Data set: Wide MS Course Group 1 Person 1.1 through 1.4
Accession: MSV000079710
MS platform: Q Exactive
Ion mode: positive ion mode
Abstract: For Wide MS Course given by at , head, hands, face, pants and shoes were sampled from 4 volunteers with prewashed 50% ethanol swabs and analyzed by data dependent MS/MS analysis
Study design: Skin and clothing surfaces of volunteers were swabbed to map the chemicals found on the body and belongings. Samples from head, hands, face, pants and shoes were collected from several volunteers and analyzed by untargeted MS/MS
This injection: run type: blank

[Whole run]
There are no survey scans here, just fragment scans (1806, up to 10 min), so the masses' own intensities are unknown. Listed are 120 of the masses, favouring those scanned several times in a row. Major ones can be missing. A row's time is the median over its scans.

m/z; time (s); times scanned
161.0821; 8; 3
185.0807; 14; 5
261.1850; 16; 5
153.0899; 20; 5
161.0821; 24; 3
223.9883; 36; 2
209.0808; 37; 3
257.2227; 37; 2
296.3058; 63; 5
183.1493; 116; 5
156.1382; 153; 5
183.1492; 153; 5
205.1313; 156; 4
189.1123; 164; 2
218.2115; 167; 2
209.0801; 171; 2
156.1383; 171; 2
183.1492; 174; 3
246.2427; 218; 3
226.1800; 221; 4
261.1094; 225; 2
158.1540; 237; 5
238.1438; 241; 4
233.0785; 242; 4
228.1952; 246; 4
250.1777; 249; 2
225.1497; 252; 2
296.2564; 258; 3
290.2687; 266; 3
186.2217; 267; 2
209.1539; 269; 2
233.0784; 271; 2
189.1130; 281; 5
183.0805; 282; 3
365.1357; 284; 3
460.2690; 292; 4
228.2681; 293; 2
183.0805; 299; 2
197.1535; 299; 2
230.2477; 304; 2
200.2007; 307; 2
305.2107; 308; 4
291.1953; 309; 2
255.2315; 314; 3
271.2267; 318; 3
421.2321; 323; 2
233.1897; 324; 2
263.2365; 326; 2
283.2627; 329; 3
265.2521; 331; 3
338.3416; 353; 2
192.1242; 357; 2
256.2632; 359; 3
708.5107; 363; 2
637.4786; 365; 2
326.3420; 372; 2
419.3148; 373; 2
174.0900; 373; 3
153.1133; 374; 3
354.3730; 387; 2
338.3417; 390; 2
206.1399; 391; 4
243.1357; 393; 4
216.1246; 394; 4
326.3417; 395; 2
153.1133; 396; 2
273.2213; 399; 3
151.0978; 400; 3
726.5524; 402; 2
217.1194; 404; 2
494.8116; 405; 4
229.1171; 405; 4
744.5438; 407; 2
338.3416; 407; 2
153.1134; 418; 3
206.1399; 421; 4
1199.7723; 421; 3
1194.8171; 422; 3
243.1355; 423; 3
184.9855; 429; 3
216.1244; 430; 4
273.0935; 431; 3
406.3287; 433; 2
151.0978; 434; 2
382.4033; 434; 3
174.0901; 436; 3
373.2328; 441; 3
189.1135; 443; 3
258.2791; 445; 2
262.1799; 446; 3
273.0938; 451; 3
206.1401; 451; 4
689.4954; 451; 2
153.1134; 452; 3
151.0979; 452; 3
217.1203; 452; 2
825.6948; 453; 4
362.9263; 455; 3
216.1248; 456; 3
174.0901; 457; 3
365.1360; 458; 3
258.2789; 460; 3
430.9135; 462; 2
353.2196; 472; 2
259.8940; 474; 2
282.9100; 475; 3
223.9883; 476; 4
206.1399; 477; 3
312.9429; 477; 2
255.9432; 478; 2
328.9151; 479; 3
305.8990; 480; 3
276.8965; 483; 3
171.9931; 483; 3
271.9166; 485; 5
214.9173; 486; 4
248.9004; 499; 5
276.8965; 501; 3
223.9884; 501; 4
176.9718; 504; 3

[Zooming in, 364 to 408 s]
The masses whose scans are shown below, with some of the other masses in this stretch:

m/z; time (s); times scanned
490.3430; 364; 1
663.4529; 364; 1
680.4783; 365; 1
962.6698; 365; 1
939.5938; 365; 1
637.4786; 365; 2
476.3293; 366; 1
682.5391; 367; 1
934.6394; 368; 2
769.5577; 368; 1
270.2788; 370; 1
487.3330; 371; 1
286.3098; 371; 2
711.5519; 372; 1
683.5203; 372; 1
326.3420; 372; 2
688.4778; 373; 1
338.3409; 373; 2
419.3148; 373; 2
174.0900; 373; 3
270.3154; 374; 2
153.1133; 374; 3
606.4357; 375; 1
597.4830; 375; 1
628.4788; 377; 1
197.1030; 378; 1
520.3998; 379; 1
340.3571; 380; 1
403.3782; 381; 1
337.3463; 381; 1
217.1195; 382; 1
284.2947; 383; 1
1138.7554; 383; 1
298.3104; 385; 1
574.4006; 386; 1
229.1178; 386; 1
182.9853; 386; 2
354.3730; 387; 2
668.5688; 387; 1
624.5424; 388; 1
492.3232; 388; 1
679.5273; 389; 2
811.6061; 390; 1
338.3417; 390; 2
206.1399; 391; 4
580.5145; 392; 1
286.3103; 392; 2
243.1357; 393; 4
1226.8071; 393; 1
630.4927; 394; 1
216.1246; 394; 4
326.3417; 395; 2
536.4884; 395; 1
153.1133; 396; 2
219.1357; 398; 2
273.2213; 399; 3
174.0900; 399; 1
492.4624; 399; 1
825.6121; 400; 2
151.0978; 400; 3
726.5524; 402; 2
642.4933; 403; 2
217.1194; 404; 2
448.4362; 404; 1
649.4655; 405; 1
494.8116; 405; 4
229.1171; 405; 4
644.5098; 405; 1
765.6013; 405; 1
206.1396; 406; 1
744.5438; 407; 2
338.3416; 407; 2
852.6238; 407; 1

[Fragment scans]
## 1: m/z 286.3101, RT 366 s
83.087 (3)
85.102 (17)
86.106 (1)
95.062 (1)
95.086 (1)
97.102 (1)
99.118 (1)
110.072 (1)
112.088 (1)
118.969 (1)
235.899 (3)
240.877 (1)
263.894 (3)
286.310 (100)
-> Ion formula probably C18H40NO+. Estimated probability 0.88.
Annotated peaks: 85.102: C6H13+ | 95.086: C7H11+ | 97.102: C7H13+ | 286.310: C18H40NO+ precursor

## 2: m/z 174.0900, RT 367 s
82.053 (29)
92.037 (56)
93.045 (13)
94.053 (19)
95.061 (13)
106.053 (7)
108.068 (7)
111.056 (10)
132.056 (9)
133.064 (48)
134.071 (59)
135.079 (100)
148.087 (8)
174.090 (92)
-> Small ions: 134.071 C7H8N3+, 132.056 C7H6N3+, 95.061 C5H7N2+.

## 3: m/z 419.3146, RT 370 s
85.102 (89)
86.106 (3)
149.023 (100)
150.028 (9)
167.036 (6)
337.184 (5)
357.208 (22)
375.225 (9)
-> Tentatively Diisononyl phthalate, CC(C)CCCCCCOC(=O)c1ccccc1C(=O)OCCCCCCC(C)C or a related isomer (C26H42O4, [M+H]+). Estimated probability 0.56.
Annotated peaks: 85.102: C6H13+ | 149.023: C8H5O3+

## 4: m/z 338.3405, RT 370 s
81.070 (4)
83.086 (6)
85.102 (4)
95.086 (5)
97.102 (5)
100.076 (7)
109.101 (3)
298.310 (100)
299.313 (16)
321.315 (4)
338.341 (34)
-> Ion formula probably C22H44NO+. Estimated probability 0.52.
Annotated peaks: 83.086: C6H11+ | 95.086: C7H11+ | 97.102: C7H13+ | 100.076: C5H10NO+ | 298.310: C19H40NO+ (loss of C3H4) | 321.315: C22H41O+ (loss of NH3) | 338.341: C22H44NO+ precursor

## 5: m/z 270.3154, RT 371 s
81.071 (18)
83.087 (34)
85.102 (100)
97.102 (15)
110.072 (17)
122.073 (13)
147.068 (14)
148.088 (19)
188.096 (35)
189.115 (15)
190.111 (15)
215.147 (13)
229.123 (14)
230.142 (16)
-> Small ions: 85.102 C6H13+.

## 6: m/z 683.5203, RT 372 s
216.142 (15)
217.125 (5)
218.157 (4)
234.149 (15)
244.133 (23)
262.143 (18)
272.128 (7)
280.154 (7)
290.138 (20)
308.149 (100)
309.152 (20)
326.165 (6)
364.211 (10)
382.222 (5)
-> Ion formula probably C38H71N2O8+. Estimated probability 0.58.
Annotated peaks: 234.149: C14H20NO2+ | 244.133: C15H18NO2+ | 272.128: C16H18NO3+ | 308.149: C16H22NO5+ | 364.211: C20H30NO5+ | 382.222: C20H32NO6+

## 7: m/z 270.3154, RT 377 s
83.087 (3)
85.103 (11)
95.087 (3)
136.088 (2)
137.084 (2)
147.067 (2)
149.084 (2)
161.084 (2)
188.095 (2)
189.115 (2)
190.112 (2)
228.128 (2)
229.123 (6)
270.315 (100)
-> Ion formula C18H40N+; adduct and structure open.

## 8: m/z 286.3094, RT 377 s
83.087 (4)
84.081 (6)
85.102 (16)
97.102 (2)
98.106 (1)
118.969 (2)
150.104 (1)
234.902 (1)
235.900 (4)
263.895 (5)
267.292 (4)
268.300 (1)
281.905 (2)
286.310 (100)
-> C18H40NO+; most likely C18H39NO as [M+H]+. No structure assigned. A better scan would help confirm this. Estimated probability 0.72.
Annotated peaks: 84.081: C5H10N+ | 85.102: C6H13+ | 97.102: C7H13+ | 268.300: C18H38N+ (loss of H2O) | 286.310: C18H40NO+ precursor

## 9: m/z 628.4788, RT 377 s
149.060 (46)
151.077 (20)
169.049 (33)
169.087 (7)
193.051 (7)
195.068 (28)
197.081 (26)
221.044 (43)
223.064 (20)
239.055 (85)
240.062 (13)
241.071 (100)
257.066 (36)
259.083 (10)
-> Ion formula probably C35H66NO8+. Estimated probability 0.71.
Annotated peaks: 149.060: C9H9O2+ | 169.049: C8H9O4+ | 169.087: C9H13O3+ | 195.068: C13H9NO+• | 197.081: C10H13O4+ | 221.044: C11H9O5+ | 239.055: C11H11O6+ | 241.071: C11H13O6+ | 257.066: C11H13O7+

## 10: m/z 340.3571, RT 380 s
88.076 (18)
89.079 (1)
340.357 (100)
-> Ion formula probably C22H46NO+. Estimated probability 0.72.
Annotated peaks: 88.076: C4H10NO+ | 340.357: C22H46NO+ precursor

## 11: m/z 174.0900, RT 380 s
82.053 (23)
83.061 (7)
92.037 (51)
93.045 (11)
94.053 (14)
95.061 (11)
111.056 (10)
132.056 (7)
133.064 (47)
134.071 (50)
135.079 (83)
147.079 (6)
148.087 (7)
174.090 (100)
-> Small ions: 134.071 C7H8N3+, 132.056 C7H6N3+, 95.061 C5H7N2+.

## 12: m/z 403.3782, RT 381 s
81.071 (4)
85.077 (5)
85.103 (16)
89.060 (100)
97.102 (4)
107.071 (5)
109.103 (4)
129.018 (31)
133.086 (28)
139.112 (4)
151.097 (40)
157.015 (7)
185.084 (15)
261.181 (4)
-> Tentatively 2-[2-(2-octadecoxyethoxy)ethoxy]ethanol, CCCCCCCCCCCCCCCCCCOCCOCCOCCO or a related isomer (C24H50O4, [M+H]+). Estimated probability 0.56.
Annotated peaks: 107.071: C4H11O3+ | 139.112: C9H15O+ | 151.097: C6H15O4+

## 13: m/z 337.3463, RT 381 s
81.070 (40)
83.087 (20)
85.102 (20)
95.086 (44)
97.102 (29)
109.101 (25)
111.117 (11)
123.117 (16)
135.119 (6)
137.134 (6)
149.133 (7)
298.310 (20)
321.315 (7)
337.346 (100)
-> Ion formula probably C23H45O+. Estimated probability 0.68.
Structure candidates for C23H44O [M+H]+, most likely first: 9% tricos-14-en-2-one, CCCCCCCCC=CCCCCCCCCCCCC(C)=O | 4% CCCCCCC=CCCCCC(=O)CCCCCCCCCC (in silico) | 87% none of these
Annotated peaks: 81.070: C6H9+ | 85.102: C6H13+ | 95.086: C7H11+ | 97.102: C7H13+ | 109.101: C8H13+ | 111.117: C8H15+ | 123.117: C9H15+ | 149.133: C11H17+ | 321.315: C22H41O+ (loss of CH4) | 337.346: C23H45O+ precursor

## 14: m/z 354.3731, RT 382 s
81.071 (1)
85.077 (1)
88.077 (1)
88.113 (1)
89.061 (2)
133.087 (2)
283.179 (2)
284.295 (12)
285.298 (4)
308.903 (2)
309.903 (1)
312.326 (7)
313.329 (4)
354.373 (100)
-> Tentatively N-(3-methylbutyl)octadecanamide, CCCCCCCCCCCCCCCCCC(=O)NCCC(C)C or a related isomer (C23H47NO, [M+H]+). Estimated probability 0.50.
Structure candidates for C23H47NO [M+H]+, most likely first: 13% N-(3-methylbutyl)octadecanamide, CCCCCCCCCCCCCCCCCC(=O)NCCC(C)C | 5% amylamine-C18:0, CCCCCCCCCCCCCCCCCC(=O)NCCCCC | 4% N-(3-methylbutan-2-yl)octadecanamide, CCCCCCCCCCCCCCCCCC(=O)NC(C)C(C)C | 4% N-pentan-3-yloctadecanamide, CCCCCCCCCCCCCCCCCC(=O)NC(CC)CC | 74% none of these
Annotated peaks: 88.077: C4H10NO+ | 284.295: C18H38NO+ (loss of C5H10) | 312.326: C20H42NO+ (loss of C3H6) | 354.373: C23H48NO+ precursor

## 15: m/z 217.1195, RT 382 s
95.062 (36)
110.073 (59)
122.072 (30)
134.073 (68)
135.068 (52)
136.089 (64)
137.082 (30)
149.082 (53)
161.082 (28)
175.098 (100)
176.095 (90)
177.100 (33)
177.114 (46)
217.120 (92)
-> Ion formula probably C10H13N6+. A better scan would help confirm this.

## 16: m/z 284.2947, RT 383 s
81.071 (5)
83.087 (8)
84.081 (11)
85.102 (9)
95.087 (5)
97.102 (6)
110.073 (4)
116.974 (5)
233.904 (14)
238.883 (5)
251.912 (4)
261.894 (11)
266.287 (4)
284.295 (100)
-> Ion formula C18H38NO+; adduct and structure open. Possibly formed in the source.

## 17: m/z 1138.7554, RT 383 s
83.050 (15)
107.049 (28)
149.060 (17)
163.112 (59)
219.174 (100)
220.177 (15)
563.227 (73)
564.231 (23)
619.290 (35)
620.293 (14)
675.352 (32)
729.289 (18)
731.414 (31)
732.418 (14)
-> Ion formula probably C69H104NO12+. Estimated probability 0.55.
Structure candidates for C69H100O12 [M+NH4]+, most likely first: 11% CC(C)(C)c1cc(CCC(=O)OC(OC(=O)CCc2cc(C(C)(C)C)c(O)c(C(C)(C)C)c2)(OC(=O)CCc2cc(C(C)(C)C)c(O)c(C(C)(C)C)c2)OC(=O)CCc2cc(C(C)(C)C)c(O)c(C(C)(C)C)c2)cc(C(C)(C)C)c1O | 9% CC(C)(C)c1cc(CCC(=O)OCC(COC(=O)CCc2cc(C(C)(C)C)c(O)c(C(C)(C)C)c2)(COC(=O)CCc2cc(C(C)(C)C)c(O)c(C(C)(C)C)c2)COC(=O)CCc2cc(C(C)(C)C)c(O)c(C(C)(C)C)c2)ccc1O | 80% none of these
Annotated peaks: 83.050: C5H7O+ | 107.049: C7H7O+ | 149.060: C9H9O2+ | 163.112: C11H15O+ | 219.174: C15H23O+ | 675.352: C40H51O9+ | 731.414: C44H59O9+

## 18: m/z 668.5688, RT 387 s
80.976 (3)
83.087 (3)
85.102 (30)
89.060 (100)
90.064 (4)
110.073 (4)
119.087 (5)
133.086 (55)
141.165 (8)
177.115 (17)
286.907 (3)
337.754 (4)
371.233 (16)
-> C36H78NO9+; most likely C36H74O9 as [M+NH4]+. No structure assigned. Estimated probability 0.85.
Structure candidates for C36H74O9 [M+NH4]+, most likely first: 26% CCCCCCCCCCOCCOCCOCCOCCOCCOCCOCCOCCOCCCCCCCCCC | 7% CCCCCCCCCCCCCCCCCCCCOCCOCCOCCOCCOCCOCCOCCOCCO (in silico) | 67% none of these
Annotated peaks: 85.102: C6H13+ | 119.087: C9H11+ | 141.165: C10H21+

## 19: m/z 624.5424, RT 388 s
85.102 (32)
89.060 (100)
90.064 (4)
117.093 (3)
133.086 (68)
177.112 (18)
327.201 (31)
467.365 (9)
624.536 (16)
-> Ion formula probably C34H74NO8+. Estimated probability 0.68.
Structure candidates for C34H70O8 [M+NH4]+, most likely first: 30% CCCCCCCCCCOCCOCCOCCOCCOCCOCCOCCOCCCCCCCCCC | 6% CC(C)CCCC(C)CCCC(C)CCCC(C)CCOCCOCCOCCOCCOCCOCCOCCO | 6% CCCCCCCCCCCCCCCCCCCCOCCOCCOCCOCCOCCOCCOCCO (in silico) | 58% none of these
Annotated peaks: 85.102: C6H13+ | 327.201: C14H31O8+ | 624.536: C34H74NO8+ precursor

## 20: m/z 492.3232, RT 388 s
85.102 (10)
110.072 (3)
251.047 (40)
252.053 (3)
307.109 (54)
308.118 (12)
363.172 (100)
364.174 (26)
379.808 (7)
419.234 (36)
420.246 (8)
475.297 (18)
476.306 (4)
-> Tentatively bis(2,4-ditert-butylphenyl) hydrogen phosphate, CC(C)(C)c1ccc(OP(=O)(O)Oc2ccc(C(C)(C)C)cc2C(C)(C)C)c(C(C)(C)C)c1 (C28H43O4P, [M+NH4]+). Estimated probability 0.63. Class: Organic phosphoric acids and derivatives.
Structure candidates for C28H43O4P [M+NH4]+, most likely first: 63% bis(2,4-ditert-butylphenyl) hydrogen phosphate, CC(C)(C)c1ccc(OP(=O)(O)Oc2ccc(C(C)(C)C)cc2C(C)(C)C)c(C(C)(C)C)c1 | 4% bis(2,6-ditert-butylphenyl) hydrogen phosphate, CC(C)(C)c1cccc(C(C)(C)C)c1OP(=O)(O)Oc1c(C(C)(C)C)cccc1C(C)(C)C | 3% bis(3,5-ditert-butylphenyl) hydrogen phosphate, CC(C)(C)c1cc(OP(=O)(O)Oc2cc(C(C)(C)C)cc(C(C)(C)C)c2)cc(C(C)(C)C)c1 | 30% none of these
Annotated peaks: 251.047: C12H12O4P+ | 307.109: C16H20O4P+ | 308.118: C16H21O4P+• | 363.172: C20H28O4P+ | 419.234: C24H36O4P+ (loss of C4H11N) | 475.297: C28H44O4P+ (loss of NH3)

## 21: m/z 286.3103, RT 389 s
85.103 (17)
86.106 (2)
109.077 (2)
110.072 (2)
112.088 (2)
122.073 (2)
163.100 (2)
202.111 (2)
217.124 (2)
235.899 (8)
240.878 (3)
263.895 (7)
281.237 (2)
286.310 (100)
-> Ion formula probably C18H40NO+. A better scan would help confirm this.

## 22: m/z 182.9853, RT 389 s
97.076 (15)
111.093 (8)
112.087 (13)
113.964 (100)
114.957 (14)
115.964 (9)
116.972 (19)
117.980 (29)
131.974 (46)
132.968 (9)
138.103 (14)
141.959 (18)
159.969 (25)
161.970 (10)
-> Likely inorganic or metal-containing ion. Estimated probability 0.80.

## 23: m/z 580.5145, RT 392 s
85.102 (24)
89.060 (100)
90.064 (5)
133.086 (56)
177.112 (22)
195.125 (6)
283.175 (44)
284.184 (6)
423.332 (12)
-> C32H70NO7+; most likely C32H66O7 as [M+NH4]+. No structure assigned. Estimated probability 0.81.
Structure candidates for C32H66O7 [M+NH4]+, most likely first: 10% CCCCCCCCCCOCCOCCOCCOCCOCCOCCOCCCCCCCCCC | 10% CCCCCCCCCCCCCCCCCCCCOCCOCCOCCOCCOCCOCCO (in silico) | 80% none of these
Annotated peaks: 85.102: C6H13+ | 423.332: C22H47O7+

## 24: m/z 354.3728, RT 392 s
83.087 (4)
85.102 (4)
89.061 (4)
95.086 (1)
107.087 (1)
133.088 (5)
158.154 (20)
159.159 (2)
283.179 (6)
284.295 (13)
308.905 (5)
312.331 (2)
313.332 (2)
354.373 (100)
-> C23H48NO+; most likely C23H47NO as [M+H]+. No structure assigned. Estimated probability 0.90.
Structure candidates for C23H47NO [M+H]+, most likely first: 8% N-(3-methylbutyl)octadecanamide, CCCCCCCCCCCCCCCCCC(=O)NCCC(C)C | 5% CCCCCCCCCCCCCCNC(=O)CCCCCCCC (in silico) | 87% none of these
Annotated peaks: 85.102: C6H13+ | 95.086: C7H11+ | 158.154: C9H20NO+ | 284.295: C18H38NO+ (loss of C5H10) | 354.373: C23H48NO+ precursor

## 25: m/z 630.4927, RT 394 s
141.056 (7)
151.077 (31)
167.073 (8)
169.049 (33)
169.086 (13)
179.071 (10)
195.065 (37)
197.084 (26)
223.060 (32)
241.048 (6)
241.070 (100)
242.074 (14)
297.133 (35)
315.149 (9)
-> Ion formula probably C35H68NO8+. Estimated probability 0.82.
Annotated peaks: 169.049: C8H9O4+ | 169.086: C9H13O3+ | 179.071: C10H11O3+ | 195.065: C10H11O4+ | 197.084: C13H11NO+• | 223.060: C11H11O5+ | 241.070: C11H13O6+ | 297.133: C15H21O6+

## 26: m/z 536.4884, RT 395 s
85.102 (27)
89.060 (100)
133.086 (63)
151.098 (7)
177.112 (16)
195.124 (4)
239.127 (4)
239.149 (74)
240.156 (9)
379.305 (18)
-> C30H66NO6+; most likely C30H62O6 as [M+NH4]+. No structure assigned. Estimated probability 0.80.
Structure candidates for C30H62O6 [M+NH4]+, most likely first: 25% CCCCCCCCCCOCCOCCOCCOCCOCCOCCCCCCCCCC | 10% CCCCCCCCCCCCCCCCCCCCOCCOCCOCCOCCOCCO (in silico) | 65% none of these
Annotated peaks: 85.102: C6H13+ | 195.124: C8H19O5+ | 239.149: C10H23O6+ | 379.305: C20H43O6+

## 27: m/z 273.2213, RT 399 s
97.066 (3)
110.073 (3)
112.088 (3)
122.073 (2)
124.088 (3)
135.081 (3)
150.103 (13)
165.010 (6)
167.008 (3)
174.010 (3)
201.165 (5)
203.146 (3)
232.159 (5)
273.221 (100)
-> Ion formula probably C19H29O+. A better scan would help confirm this.

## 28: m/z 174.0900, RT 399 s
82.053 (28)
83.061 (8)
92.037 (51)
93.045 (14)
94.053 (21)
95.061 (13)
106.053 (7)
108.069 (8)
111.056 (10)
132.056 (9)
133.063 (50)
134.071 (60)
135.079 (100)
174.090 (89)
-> Small ions: 134.071 C7H8N3+, 132.056 C7H6N3+.

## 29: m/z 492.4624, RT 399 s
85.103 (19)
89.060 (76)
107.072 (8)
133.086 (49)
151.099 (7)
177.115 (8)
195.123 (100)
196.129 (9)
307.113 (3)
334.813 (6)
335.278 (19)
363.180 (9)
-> Small ions: 133.086 C6H13O3+, 89.060 C4H9O2+. Possible markers: 133.086 (polyethylene glycol unit), 89.060 (polyethylene glycol unit).

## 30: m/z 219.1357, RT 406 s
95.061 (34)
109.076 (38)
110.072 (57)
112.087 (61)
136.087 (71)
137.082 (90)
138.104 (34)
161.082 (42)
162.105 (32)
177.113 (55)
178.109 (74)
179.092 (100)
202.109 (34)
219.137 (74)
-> Ion formula C10H15N6+; adduct and structure open. Estimated probability 0.97.
Annotated peaks: 95.061: C5H7N2+ | 109.076: C6H9N2+ | 110.072: C5H8N3+ | 112.087: C5H10N3+ | 136.087: C7H10N3+ (loss of C3H5N3) | 137.082: C6H9N4+ (loss of C4H6N2) | 161.082: C8H9N4+ (loss of C2H6N2) | 178.109: C8H12N5+ (loss of C2H3N) | 202.109: C10H12N5+ (loss of NH3) | 219.137: C10H15N6+ precursor

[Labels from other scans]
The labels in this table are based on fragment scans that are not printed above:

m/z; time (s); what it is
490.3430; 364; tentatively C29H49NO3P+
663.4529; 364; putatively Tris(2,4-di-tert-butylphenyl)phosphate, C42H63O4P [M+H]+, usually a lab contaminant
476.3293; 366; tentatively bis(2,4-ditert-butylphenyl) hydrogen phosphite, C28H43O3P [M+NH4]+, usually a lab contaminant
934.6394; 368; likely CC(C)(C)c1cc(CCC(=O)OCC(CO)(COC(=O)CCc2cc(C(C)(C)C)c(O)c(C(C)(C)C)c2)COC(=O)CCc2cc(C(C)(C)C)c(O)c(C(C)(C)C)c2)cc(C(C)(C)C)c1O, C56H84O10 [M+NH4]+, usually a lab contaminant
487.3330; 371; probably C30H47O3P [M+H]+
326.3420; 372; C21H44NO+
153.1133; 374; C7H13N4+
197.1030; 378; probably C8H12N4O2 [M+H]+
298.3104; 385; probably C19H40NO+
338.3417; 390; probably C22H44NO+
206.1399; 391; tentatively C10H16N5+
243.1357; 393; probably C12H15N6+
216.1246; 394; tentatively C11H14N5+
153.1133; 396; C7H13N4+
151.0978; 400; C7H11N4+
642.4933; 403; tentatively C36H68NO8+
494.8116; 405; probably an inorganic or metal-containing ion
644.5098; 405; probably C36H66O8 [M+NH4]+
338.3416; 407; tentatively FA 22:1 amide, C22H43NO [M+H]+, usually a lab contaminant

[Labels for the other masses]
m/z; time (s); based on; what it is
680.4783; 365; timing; probably [M+NH4]+ of the molecule that gives 663.4529 (putatively Tris(2,4-di-tert-butylphenyl)phosphate), usually a lab contaminant
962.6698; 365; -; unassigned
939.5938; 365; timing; probably [M+Na]+ of the molecule that gives 934.6394 (C56H84O10), usually a lab contaminant
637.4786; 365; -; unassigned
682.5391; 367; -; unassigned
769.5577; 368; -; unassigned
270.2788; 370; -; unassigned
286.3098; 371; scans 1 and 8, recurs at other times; probably C18H39NO [M+H]+ (perhaps background, or a peak's tail)
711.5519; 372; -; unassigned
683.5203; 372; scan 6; tentatively C38H71N2O8+
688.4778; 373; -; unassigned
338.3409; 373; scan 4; tentatively C22H44NO+
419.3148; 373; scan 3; tentatively Diisononyl phthalate or an isomer, C26H42O4 [M+H]+, usually a lab contaminant
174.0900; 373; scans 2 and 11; unassigned
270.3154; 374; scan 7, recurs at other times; probably C18H40N+ (perhaps background, or a peak's tail)
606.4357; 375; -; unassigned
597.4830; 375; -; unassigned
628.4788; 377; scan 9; tentatively C35H66NO8+
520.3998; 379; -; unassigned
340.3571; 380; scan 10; tentatively C22H46NO+
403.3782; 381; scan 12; tentatively 2-[2-(2-octadecoxyethoxy)ethoxy]ethanol or an isomer, C24H50O4 [M+H]+, usually a lab contaminant
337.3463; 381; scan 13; tentatively C23H45O+
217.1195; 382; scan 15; tentatively C10H13N6+
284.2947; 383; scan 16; probably C18H38NO+
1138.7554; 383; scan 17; tentatively C69H104NO12+
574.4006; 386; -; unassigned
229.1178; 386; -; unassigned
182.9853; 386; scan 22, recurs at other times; probably an inorganic or metal-containing ion (perhaps background, or a peak's tail)
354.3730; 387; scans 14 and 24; tentatively N-(3-methylbutyl)octadecanamide or an isomer, C23H47NO [M+H]+
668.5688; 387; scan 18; probably C36H74O9 [M+NH4]+, in a PEG-type series, so probably a contaminant
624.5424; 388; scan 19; tentatively C34H74NO8+, in a PEG-type series, so probably a contaminant
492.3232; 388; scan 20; tentatively bis(2,4-ditert-butylphenyl) hydrogen phosphate, C28H43O4P [M+NH4]+, usually a lab contaminant
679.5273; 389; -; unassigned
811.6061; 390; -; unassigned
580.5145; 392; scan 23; probably C32H66O7 [M+NH4]+, in a PEG-type series, so probably a contaminant
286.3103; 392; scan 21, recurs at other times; tentatively C18H40NO+ (perhaps background, or a peak's tail)
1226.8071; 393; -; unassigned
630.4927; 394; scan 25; tentatively C35H68NO8+
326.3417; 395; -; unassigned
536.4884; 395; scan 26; probably C30H62O6 [M+NH4]+, in a PEG-type series, so probably a contaminant
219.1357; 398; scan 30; C10H15N6+
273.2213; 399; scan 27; tentatively C19H29O+
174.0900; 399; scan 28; unassigned
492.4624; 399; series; probably a PEG-type polymer or detergent, in a series with steps of C2H4O
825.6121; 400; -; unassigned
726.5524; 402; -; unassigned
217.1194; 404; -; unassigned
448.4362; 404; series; probably a PEG-type polymer or detergent, in a series with steps of C2H4O
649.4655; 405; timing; probably [M+Na]+ of the molecule that gives 644.5098 (C36H66O8)
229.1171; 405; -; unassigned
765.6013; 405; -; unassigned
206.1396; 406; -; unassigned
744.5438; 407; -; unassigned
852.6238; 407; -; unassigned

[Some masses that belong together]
- At 364 s, 2 masses probably come from one molecule, putatively Tris(2,4-di-tert-butylphenyl)phosphate (C42H63O4P), usually a lab contaminant: 663.4529 [M+H]+ and 680.4783 [M+NH4]+.
- At 368 s, 2 masses probably come from one molecule, likely CC(C)(C)c1cc(CCC(=O)OCC(CO)(COC(=O)CCc2cc(C(C)(C)C)c(O)c(C(C)(C)C)c2)COC(=O)CCc2cc(C(C)(C)C)c(O)c(C(C)(C)C)c2)cc(C(C)(C)C)c1O (C56H84O10), usually a lab contaminant: 934.6394 [M+NH4]+ and 939.5938 [M+Na]+.
- At 405 s, 2 masses probably come from one molecule, C36H66O8: 644.5098 [M+NH4]+ and 649.4655 [M+Na]+.